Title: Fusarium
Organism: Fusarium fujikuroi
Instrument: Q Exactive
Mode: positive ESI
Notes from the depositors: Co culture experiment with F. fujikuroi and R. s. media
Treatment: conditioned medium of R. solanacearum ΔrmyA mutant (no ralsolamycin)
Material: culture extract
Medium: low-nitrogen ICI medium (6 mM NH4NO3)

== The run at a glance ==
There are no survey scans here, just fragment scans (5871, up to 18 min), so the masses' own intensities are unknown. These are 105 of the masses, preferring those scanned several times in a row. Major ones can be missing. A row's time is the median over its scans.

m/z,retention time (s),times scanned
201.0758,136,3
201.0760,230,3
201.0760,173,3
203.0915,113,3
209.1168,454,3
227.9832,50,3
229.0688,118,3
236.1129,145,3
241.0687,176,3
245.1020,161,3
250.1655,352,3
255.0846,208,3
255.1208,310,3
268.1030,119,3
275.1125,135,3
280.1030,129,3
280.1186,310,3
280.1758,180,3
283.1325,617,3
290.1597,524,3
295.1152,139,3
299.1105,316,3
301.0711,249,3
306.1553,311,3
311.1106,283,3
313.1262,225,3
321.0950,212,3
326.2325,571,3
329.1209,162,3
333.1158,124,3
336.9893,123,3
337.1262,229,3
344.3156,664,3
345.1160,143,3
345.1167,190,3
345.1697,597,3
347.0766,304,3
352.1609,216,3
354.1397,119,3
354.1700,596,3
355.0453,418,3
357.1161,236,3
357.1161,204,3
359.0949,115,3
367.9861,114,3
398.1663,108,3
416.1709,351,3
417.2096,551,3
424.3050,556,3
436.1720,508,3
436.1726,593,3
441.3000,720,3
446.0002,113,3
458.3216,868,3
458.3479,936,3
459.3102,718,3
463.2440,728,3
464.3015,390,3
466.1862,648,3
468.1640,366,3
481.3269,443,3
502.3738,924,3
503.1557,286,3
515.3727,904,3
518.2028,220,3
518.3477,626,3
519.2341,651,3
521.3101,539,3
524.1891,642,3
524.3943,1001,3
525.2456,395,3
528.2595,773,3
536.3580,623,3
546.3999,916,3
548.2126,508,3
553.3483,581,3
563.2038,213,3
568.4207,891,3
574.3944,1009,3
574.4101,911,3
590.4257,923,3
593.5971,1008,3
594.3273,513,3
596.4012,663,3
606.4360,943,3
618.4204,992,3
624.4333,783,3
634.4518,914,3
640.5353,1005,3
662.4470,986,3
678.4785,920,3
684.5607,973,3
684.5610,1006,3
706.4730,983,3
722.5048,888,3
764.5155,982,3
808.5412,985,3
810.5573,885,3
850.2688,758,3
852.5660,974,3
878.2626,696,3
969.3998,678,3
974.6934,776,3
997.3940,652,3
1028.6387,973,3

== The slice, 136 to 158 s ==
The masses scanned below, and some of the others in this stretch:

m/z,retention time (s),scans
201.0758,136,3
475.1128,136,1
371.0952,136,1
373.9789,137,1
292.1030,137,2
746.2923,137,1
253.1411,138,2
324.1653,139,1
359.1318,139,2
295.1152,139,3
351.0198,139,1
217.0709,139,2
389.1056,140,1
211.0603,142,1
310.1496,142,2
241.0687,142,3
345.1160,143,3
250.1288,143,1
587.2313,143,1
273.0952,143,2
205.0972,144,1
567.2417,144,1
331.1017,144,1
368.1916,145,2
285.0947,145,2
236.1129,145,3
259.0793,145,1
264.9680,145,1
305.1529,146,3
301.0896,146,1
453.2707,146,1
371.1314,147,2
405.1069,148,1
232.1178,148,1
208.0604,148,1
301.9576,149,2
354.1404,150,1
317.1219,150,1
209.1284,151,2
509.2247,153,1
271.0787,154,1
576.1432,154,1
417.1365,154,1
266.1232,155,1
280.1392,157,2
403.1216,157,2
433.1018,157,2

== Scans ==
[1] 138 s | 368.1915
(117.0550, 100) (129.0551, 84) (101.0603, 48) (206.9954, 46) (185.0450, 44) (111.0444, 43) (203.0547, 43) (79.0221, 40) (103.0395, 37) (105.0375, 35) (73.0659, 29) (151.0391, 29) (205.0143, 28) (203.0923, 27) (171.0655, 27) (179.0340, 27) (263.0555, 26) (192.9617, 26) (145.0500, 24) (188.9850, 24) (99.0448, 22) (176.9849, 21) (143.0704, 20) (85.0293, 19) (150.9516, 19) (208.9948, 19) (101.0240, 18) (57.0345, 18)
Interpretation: Best ion formula, uncertain: C15H30NO9+. Confidence 0.63.
Candidates for C15H26O9 [M+NH4]+, with the chance of each: 0.11 (5,6-diacetyloxy-2,3,4-trimethoxyhexyl) acetate, COC(COC(C)=O)C(OC)C(OC)C(COC(C)=O)OC(C)=O; 0.07 COC(COC(C)=O)C1OC(OC)C(OC)C(OC(C)=O)C1OC; 0.07 COC1OC(C(COC(C)=O)OC(C)=O)C(OC)C(OC)C1OC; 0.05 COC(COC(C)=O)C1OC(OC)C(OC)C(OC)C1OC(C)=O; 0.70 something else
Peaks: 203.0923 C9H15O5+; 185.0450 C8H9O5+; 179.0340 C9H7O4+; 171.0655 C8H11O4+; 151.0391 C8H7O3+; 145.0500 C6H9O4+; 143.0704 C7H11O3+; 129.0551 C6H9O3+; 117.0550 C5H9O3+; 111.0444 C6H7O2+; 103.0395 C4H7O3+; 101.0603 C5H9O2+; 101.0240 C4H5O3+; 99.0448 C5H7O2+; 85.0293 C4H5O2+; 73.0659 C4H9O+; 57.0345 C3H5O+

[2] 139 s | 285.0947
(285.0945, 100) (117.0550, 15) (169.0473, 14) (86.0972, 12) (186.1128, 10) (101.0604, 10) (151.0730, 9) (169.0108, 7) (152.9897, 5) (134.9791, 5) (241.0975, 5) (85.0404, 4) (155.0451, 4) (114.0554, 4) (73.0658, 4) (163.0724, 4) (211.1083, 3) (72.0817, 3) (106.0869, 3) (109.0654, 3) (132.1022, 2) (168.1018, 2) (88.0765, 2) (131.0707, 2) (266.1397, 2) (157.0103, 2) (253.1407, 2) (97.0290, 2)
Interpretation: Fragments with one fitting formula: 155.0451 C6H7N2O3+, 132.1022 C6H14NO2+, 131.0707 C6H11O3+, 117.0550 C5H9O3+, 114.0554 C5H8NO2+, 109.0654 C7H9O+, 106.0869 C4H12NO2+, 101.0604 C5H9O2+, 97.0290 C5H5O2+, 85.0404 C3H5N2O+, 73.0658 C4H9O+, 72.0817 C4H10N+. Candidate ion formulas, none certain: C9H13N6O5+, score 0.09.

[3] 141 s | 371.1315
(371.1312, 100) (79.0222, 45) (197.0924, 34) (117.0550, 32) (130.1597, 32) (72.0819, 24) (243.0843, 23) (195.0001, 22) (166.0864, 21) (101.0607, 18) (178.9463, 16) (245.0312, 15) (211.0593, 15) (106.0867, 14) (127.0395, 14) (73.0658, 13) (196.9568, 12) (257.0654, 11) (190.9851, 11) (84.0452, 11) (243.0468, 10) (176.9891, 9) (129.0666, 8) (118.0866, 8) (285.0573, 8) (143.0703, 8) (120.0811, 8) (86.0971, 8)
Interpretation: Fragments with one fitting formula: 130.1597 C8H20N+, 129.0666 C5H9N2O2+, 127.0395 C6H7O3+, 120.0811 C8H10N+, 118.0866 C5H12NO2+, 117.0550 C5H9O3+, 106.0867 C4H12NO2+, 101.0607 C5H9O2+, 86.0971 C5H12N+, 84.0452 C4H6NO+, 73.0658 C4H9O+. Possible markers: 120.0811 (phenylalanine immonium), 86.0971 (leucine or isoleucine immonium), 84.0452 (glutamate or glutamine fragment).

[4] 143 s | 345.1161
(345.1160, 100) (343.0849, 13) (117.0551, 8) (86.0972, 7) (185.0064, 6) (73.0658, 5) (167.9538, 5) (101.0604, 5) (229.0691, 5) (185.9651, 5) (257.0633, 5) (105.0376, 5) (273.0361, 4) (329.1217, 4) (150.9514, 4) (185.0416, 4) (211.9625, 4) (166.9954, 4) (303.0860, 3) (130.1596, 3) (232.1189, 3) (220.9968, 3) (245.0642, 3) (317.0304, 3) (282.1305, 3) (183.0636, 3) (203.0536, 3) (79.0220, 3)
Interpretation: Probably not a sample metabolite as such: calcium adduct ion, CaC13H25N2O4S+. Confidence 0.53.

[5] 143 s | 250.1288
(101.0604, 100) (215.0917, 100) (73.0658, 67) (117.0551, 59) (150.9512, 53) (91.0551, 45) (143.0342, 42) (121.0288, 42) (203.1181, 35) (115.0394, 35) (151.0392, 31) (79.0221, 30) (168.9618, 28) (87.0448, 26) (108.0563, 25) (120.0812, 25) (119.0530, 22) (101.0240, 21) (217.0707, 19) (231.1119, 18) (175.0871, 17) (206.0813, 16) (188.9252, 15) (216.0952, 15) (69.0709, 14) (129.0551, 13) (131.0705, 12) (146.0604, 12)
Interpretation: Best ion formula, uncertain: C10H20NO6+. Confidence 0.79.
Peaks: 215.0917 C10H15O5+; 151.0392 C8H7O3+; 131.0705 C6H11O3+; 129.0551 C6H9O3+; 121.0288 C7H5O2+; 117.0551 C5H9O3+; 115.0394 C5H7O3+; 101.0604 C5H9O2+; 101.0240 C4H5O3+; 91.0551 C7H7+; 87.0448 C4H7O2+; 73.0658 C4H9O+; 69.0709 C5H9+

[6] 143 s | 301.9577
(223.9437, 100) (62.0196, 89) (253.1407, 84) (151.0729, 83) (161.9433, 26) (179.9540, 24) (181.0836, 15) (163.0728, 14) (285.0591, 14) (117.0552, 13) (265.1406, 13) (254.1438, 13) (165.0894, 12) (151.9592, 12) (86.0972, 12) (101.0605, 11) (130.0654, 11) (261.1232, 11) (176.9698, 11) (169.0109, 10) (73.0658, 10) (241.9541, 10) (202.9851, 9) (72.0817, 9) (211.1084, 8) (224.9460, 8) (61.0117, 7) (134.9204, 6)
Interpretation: Fragments with one fitting formula: 101.0605 C5H9O2+, 86.0972 C5H12N+, 73.0658 C4H9O+, 72.0817 C4H10N+.

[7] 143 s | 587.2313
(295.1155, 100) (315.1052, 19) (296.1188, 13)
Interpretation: Candidate ion formulas, none certain: C25H40NaO14+, score 0.23.

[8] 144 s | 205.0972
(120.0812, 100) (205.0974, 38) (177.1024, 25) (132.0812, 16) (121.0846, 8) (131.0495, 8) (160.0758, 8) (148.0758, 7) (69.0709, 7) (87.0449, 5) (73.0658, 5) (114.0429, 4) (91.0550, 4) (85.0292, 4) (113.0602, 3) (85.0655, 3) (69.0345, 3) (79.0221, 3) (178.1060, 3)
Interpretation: Tentatively O=C1CNC(=O)C(Cc2ccccc2)N1 or a related isomer (C11H12N2O2, [M+H]+). Confidence 0.54.
Peaks: 177.1024 C10H13N2O+; 160.0758 C10H10NO+; 148.0758 C9H10NO+; 132.0812 C9H10N+; 131.0495 C9H7O+; 120.0812 C8H10N+; 87.0449 C4H7O2+; 73.0658 C4H9O+; 69.0709 C5H9+

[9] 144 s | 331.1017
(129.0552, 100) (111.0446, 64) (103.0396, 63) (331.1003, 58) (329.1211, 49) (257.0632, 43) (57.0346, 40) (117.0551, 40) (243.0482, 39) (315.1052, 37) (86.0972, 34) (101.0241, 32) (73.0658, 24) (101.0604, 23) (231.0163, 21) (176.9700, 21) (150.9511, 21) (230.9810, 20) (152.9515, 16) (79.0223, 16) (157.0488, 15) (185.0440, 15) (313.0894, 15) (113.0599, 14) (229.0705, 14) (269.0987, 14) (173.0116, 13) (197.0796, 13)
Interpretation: Mass differences fit C6H10O4 to 185.0440. Fragments with one fitting formula: 129.0552 C6H9O3+, 117.0551 C5H9O3+, 111.0446 C6H7O2+, 103.0396 C4H7O3+, 101.0604 C5H9O2+, 101.0241 C4H5O3+, 86.0972 C5H12N+, 73.0658 C4H9O+. Possible markers: 86.0972 (leucine or isoleucine immonium). Candidate ion formulas, none certain: C8H20N4O8P+, score 0.09.

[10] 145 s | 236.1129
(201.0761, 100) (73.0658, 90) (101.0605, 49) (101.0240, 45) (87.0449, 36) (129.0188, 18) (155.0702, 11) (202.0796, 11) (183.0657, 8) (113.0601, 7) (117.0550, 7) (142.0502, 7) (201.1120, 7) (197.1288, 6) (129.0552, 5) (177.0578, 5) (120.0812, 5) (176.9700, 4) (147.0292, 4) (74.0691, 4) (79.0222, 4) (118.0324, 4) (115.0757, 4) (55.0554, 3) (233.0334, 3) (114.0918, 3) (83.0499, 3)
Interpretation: Ion C9H18NO6+, likely [M+NH4]+ of C9H14O6; structure open. Confidence 0.88.
Peaks: 201.0761 C9H13O5+; 183.0657 C9H11O4+; 155.0702 C8H11O3+; 147.0292 C5H7O5+; 129.0552 C6H9O3+; 129.0188 C5H5O4+; 117.0550 C5H9O3+; 113.0601 C6H9O2+; 101.0605 C5H9O2+; 101.0240 C4H5O3+; 87.0449 C4H7O2+; 73.0658 C4H9O+

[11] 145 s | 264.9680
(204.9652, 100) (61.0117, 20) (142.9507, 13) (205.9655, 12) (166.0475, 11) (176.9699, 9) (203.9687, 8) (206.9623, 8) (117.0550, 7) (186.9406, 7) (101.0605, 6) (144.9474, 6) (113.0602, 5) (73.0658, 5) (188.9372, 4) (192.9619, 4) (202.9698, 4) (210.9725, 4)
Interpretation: Not annotated.

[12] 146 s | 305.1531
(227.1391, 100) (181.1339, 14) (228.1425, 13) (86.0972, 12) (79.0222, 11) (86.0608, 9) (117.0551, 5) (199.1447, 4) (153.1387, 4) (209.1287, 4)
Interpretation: Fragments with one fitting formula: 117.0551 C5H9O3+, 86.0972 C5H12N+, 86.0608 C4H8NO+. Candidate ion formulas, none certain: C13H25N2O4S+, score 0.46.

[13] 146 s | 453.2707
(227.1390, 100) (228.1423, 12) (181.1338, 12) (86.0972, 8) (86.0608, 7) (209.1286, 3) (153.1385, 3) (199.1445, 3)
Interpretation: Composition C22H37N4O6+; not identified further. Confidence 1.00.
Peaks: 227.1390 C11H19N2O3+; 181.1338 C10H17N2O+; 86.0972 C5H12N+; 86.0608 C4H8NO+

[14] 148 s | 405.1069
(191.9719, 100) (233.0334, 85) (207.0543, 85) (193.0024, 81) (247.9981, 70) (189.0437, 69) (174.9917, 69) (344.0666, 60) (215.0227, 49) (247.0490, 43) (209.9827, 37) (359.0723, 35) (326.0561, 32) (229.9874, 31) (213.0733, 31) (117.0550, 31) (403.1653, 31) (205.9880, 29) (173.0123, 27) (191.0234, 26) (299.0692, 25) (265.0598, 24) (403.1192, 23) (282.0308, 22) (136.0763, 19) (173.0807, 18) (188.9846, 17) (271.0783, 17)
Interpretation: Fragments with one fitting formula: 136.0763 C8H10NO+, 117.0550 C5H9O3+. Possible markers: 136.0763 (tyrosine immonium).

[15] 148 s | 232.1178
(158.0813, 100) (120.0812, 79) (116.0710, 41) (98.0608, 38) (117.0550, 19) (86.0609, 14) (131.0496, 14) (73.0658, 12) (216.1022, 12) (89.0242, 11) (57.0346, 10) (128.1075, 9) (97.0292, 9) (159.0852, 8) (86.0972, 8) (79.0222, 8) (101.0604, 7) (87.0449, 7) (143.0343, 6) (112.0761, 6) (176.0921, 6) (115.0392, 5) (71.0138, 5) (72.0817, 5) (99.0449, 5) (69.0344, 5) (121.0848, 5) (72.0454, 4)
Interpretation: Ion C10H18NO5+, likely [M+H]+ of C10H17NO5; structure open. Confidence 0.72.
Peaks: 176.0921 C7H14NO4+; 158.0813 C7H12NO3+; 143.0343 C6H7O4+; 131.0496 C9H7O+; 128.1075 C7H14NO+; 120.0812 C8H10N+; 117.0550 C5H9O3+; 116.0710 C5H10NO2+; 115.0392 C5H7O3+; 112.0761 C6H10NO+; 101.0604 C5H9O2+; 99.0449 C5H7O2+; 98.0608 C5H8NO+; 97.0292 C5H5O2+; 89.0242 C3H5O3+; 87.0449 C4H7O2+; 86.0972 C5H12N+; 86.0609 C4H8NO+; 73.0658 C4H9O+; 72.0817 C4H10N+; 72.0454 C3H6NO+; 71.0138 C3H3O2+; 69.0344 C4H5O+; 57.0346 C3H5O+

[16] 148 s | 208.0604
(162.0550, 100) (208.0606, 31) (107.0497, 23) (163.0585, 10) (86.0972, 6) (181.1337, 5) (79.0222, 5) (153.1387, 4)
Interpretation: Ion C10H10NO4+, likely [M+H]+ of C10H9NO4; structure open. Confidence 0.92.
Candidates for C10H9NO4 [M+H]+, with the chance of each: 0.13 O=C1NC(C(=O)O)Cc2ccc(O)cc21; 0.04 JS-1, O=C(O)C1Cc2cc(O)c(O)cc2C=N1; 0.83 something else
Peaks: 208.0606 C10H10NO4+ precursor; 162.0550 C9H8NO2+; 107.0497 C7H7O+

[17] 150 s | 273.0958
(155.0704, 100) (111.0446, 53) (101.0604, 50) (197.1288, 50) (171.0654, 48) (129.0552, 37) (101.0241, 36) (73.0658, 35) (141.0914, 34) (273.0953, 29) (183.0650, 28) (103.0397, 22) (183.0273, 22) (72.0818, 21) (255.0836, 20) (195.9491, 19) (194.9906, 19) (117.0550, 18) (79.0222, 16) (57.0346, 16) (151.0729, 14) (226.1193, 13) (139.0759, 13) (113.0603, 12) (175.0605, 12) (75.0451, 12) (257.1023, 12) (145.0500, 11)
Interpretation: Best ion formula, uncertain: C12H17O7+. This ion alone may not settle the call. Confidence 0.55.
Peaks: 273.0953 C12H17O7+ precursor; 183.0650 C9H11O4+; 175.0605 C7H11O5+; 171.0654 C8H11O4+; 155.0704 C8H11O3+; 145.0500 C6H9O4+; 141.0914 C8H13O2+; 139.0759 C8H11O2+; 129.0552 C6H9O3+; 117.0550 C5H9O3+; 113.0603 C6H9O2+; 111.0446 C6H7O2+; 103.0397 C4H7O3+; 101.0604 C5H9O2+; 101.0241 C4H5O3+; 75.0451 C3H7O2+; 73.0658 C4H9O+; 57.0346 C3H5O+

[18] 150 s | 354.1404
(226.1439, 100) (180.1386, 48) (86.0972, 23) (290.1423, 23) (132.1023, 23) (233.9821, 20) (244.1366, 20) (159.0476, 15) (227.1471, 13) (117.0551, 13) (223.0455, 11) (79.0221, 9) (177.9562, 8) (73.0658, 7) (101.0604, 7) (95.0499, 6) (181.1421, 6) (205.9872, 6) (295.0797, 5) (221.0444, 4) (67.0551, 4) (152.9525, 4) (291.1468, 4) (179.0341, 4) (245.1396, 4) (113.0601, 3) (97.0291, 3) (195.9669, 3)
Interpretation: Best ion formula, uncertain: C13H24NO10+. This scan alone may not settle the call. Confidence 0.61.
Peaks: 223.0455 C7H11O8+; 221.0444 C11H9O5+; 180.1386 C11H18NO+; 117.0551 C5H9O3+; 101.0604 C5H9O2+; 95.0499 C6H7O+; 73.0658 C4H9O+; 67.0551 C5H7+

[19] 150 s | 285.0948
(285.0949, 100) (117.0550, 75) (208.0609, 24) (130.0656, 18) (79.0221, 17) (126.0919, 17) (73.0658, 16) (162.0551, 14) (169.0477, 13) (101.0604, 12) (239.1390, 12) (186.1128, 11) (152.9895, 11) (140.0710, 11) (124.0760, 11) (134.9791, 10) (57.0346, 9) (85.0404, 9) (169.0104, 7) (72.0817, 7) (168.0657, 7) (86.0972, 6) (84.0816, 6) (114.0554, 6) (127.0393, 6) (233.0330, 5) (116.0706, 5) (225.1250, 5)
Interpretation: Composition C11H18NaO7+; not identified further. This ion alone may not settle the call.

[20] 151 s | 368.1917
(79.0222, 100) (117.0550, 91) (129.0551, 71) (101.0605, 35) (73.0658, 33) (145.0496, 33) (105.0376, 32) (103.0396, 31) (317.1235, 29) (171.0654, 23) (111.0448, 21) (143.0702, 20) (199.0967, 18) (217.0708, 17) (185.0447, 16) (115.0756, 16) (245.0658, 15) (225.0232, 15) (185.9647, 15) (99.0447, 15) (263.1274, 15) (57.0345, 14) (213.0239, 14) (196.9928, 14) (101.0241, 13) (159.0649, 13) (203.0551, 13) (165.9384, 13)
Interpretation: Best ion formula, uncertain: C15H30NO9+. This spectrum alone may not be enough to confirm it. Confidence 0.53.
Peaks: 199.0967 C10H15O4+; 185.0447 C8H9O5+; 171.0654 C8H11O4+; 159.0649 C7H11O4+; 145.0496 C6H9O4+; 143.0702 C7H11O3+; 129.0551 C6H9O3+; 117.0550 C5H9O3+; 115.0756 C6H11O2+; 111.0448 C6H7O2+; 103.0396 C4H7O3+; 101.0605 C5H9O2+; 101.0241 C4H5O3+; 99.0447 C5H7O2+; 73.0658 C4H9O+; 57.0345 C3H5O+

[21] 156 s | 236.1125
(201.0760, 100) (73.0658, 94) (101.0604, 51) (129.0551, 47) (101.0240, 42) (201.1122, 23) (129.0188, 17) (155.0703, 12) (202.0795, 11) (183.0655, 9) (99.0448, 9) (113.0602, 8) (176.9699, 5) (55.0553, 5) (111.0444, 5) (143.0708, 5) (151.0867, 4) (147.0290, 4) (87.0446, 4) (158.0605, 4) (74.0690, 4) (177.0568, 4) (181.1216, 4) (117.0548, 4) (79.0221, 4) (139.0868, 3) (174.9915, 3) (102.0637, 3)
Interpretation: Ion C9H18NO6+, likely [M+NH4]+ of C9H14O6; structure open. Confidence 0.86.
Peaks: 201.0760 C9H13O5+; 183.0655 C9H11O4+; 155.0703 C8H11O3+; 147.0290 C5H7O5+; 143.0708 C7H11O3+; 129.0551 C6H9O3+; 129.0188 C5H5O4+; 113.0602 C6H9O2+; 111.0444 C6H7O2+; 101.0604 C5H9O2+; 101.0240 C4H5O3+; 99.0448 C5H7O2+; 87.0446 C4H7O2+; 73.0658 C4H9O+; 55.0553 C4H7+

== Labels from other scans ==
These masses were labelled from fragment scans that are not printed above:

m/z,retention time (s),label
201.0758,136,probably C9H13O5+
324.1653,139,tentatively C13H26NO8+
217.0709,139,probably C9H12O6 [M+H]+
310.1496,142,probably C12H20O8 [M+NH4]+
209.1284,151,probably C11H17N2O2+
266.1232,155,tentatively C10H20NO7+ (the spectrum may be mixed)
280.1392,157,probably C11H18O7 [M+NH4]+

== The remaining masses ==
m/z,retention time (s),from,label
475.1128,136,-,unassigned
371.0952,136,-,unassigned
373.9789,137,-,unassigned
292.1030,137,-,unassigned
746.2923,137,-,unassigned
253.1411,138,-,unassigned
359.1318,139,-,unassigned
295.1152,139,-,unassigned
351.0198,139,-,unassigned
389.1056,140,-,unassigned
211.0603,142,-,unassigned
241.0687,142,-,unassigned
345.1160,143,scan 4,probably a calcium adduct ion
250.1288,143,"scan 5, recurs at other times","tentatively C10H20NO6+ (perhaps background, or a peak's tail)"
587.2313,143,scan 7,unassigned
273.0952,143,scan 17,tentatively C12H17O7+
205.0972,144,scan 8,"tentatively O=C1CNC(=O)C(Cc2ccccc2)N1 or an isomer, C11H12N2O2 [M+H]+"
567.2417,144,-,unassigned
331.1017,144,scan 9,unassigned
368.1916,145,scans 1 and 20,tentatively C15H30NO9+
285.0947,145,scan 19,probably C11H18NaO7+
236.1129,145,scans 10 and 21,probably C9H14O6 [M+NH4]+
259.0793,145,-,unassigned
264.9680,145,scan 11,unassigned
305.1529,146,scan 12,unassigned
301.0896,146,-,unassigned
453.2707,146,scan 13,C22H37N4O6+
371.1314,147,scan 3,unassigned
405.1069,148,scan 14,unassigned
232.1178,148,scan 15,probably C10H17NO5 [M+H]+
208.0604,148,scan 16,probably C10H9NO4 [M+H]+
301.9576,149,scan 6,unassigned
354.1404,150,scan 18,tentatively C13H24NO10+
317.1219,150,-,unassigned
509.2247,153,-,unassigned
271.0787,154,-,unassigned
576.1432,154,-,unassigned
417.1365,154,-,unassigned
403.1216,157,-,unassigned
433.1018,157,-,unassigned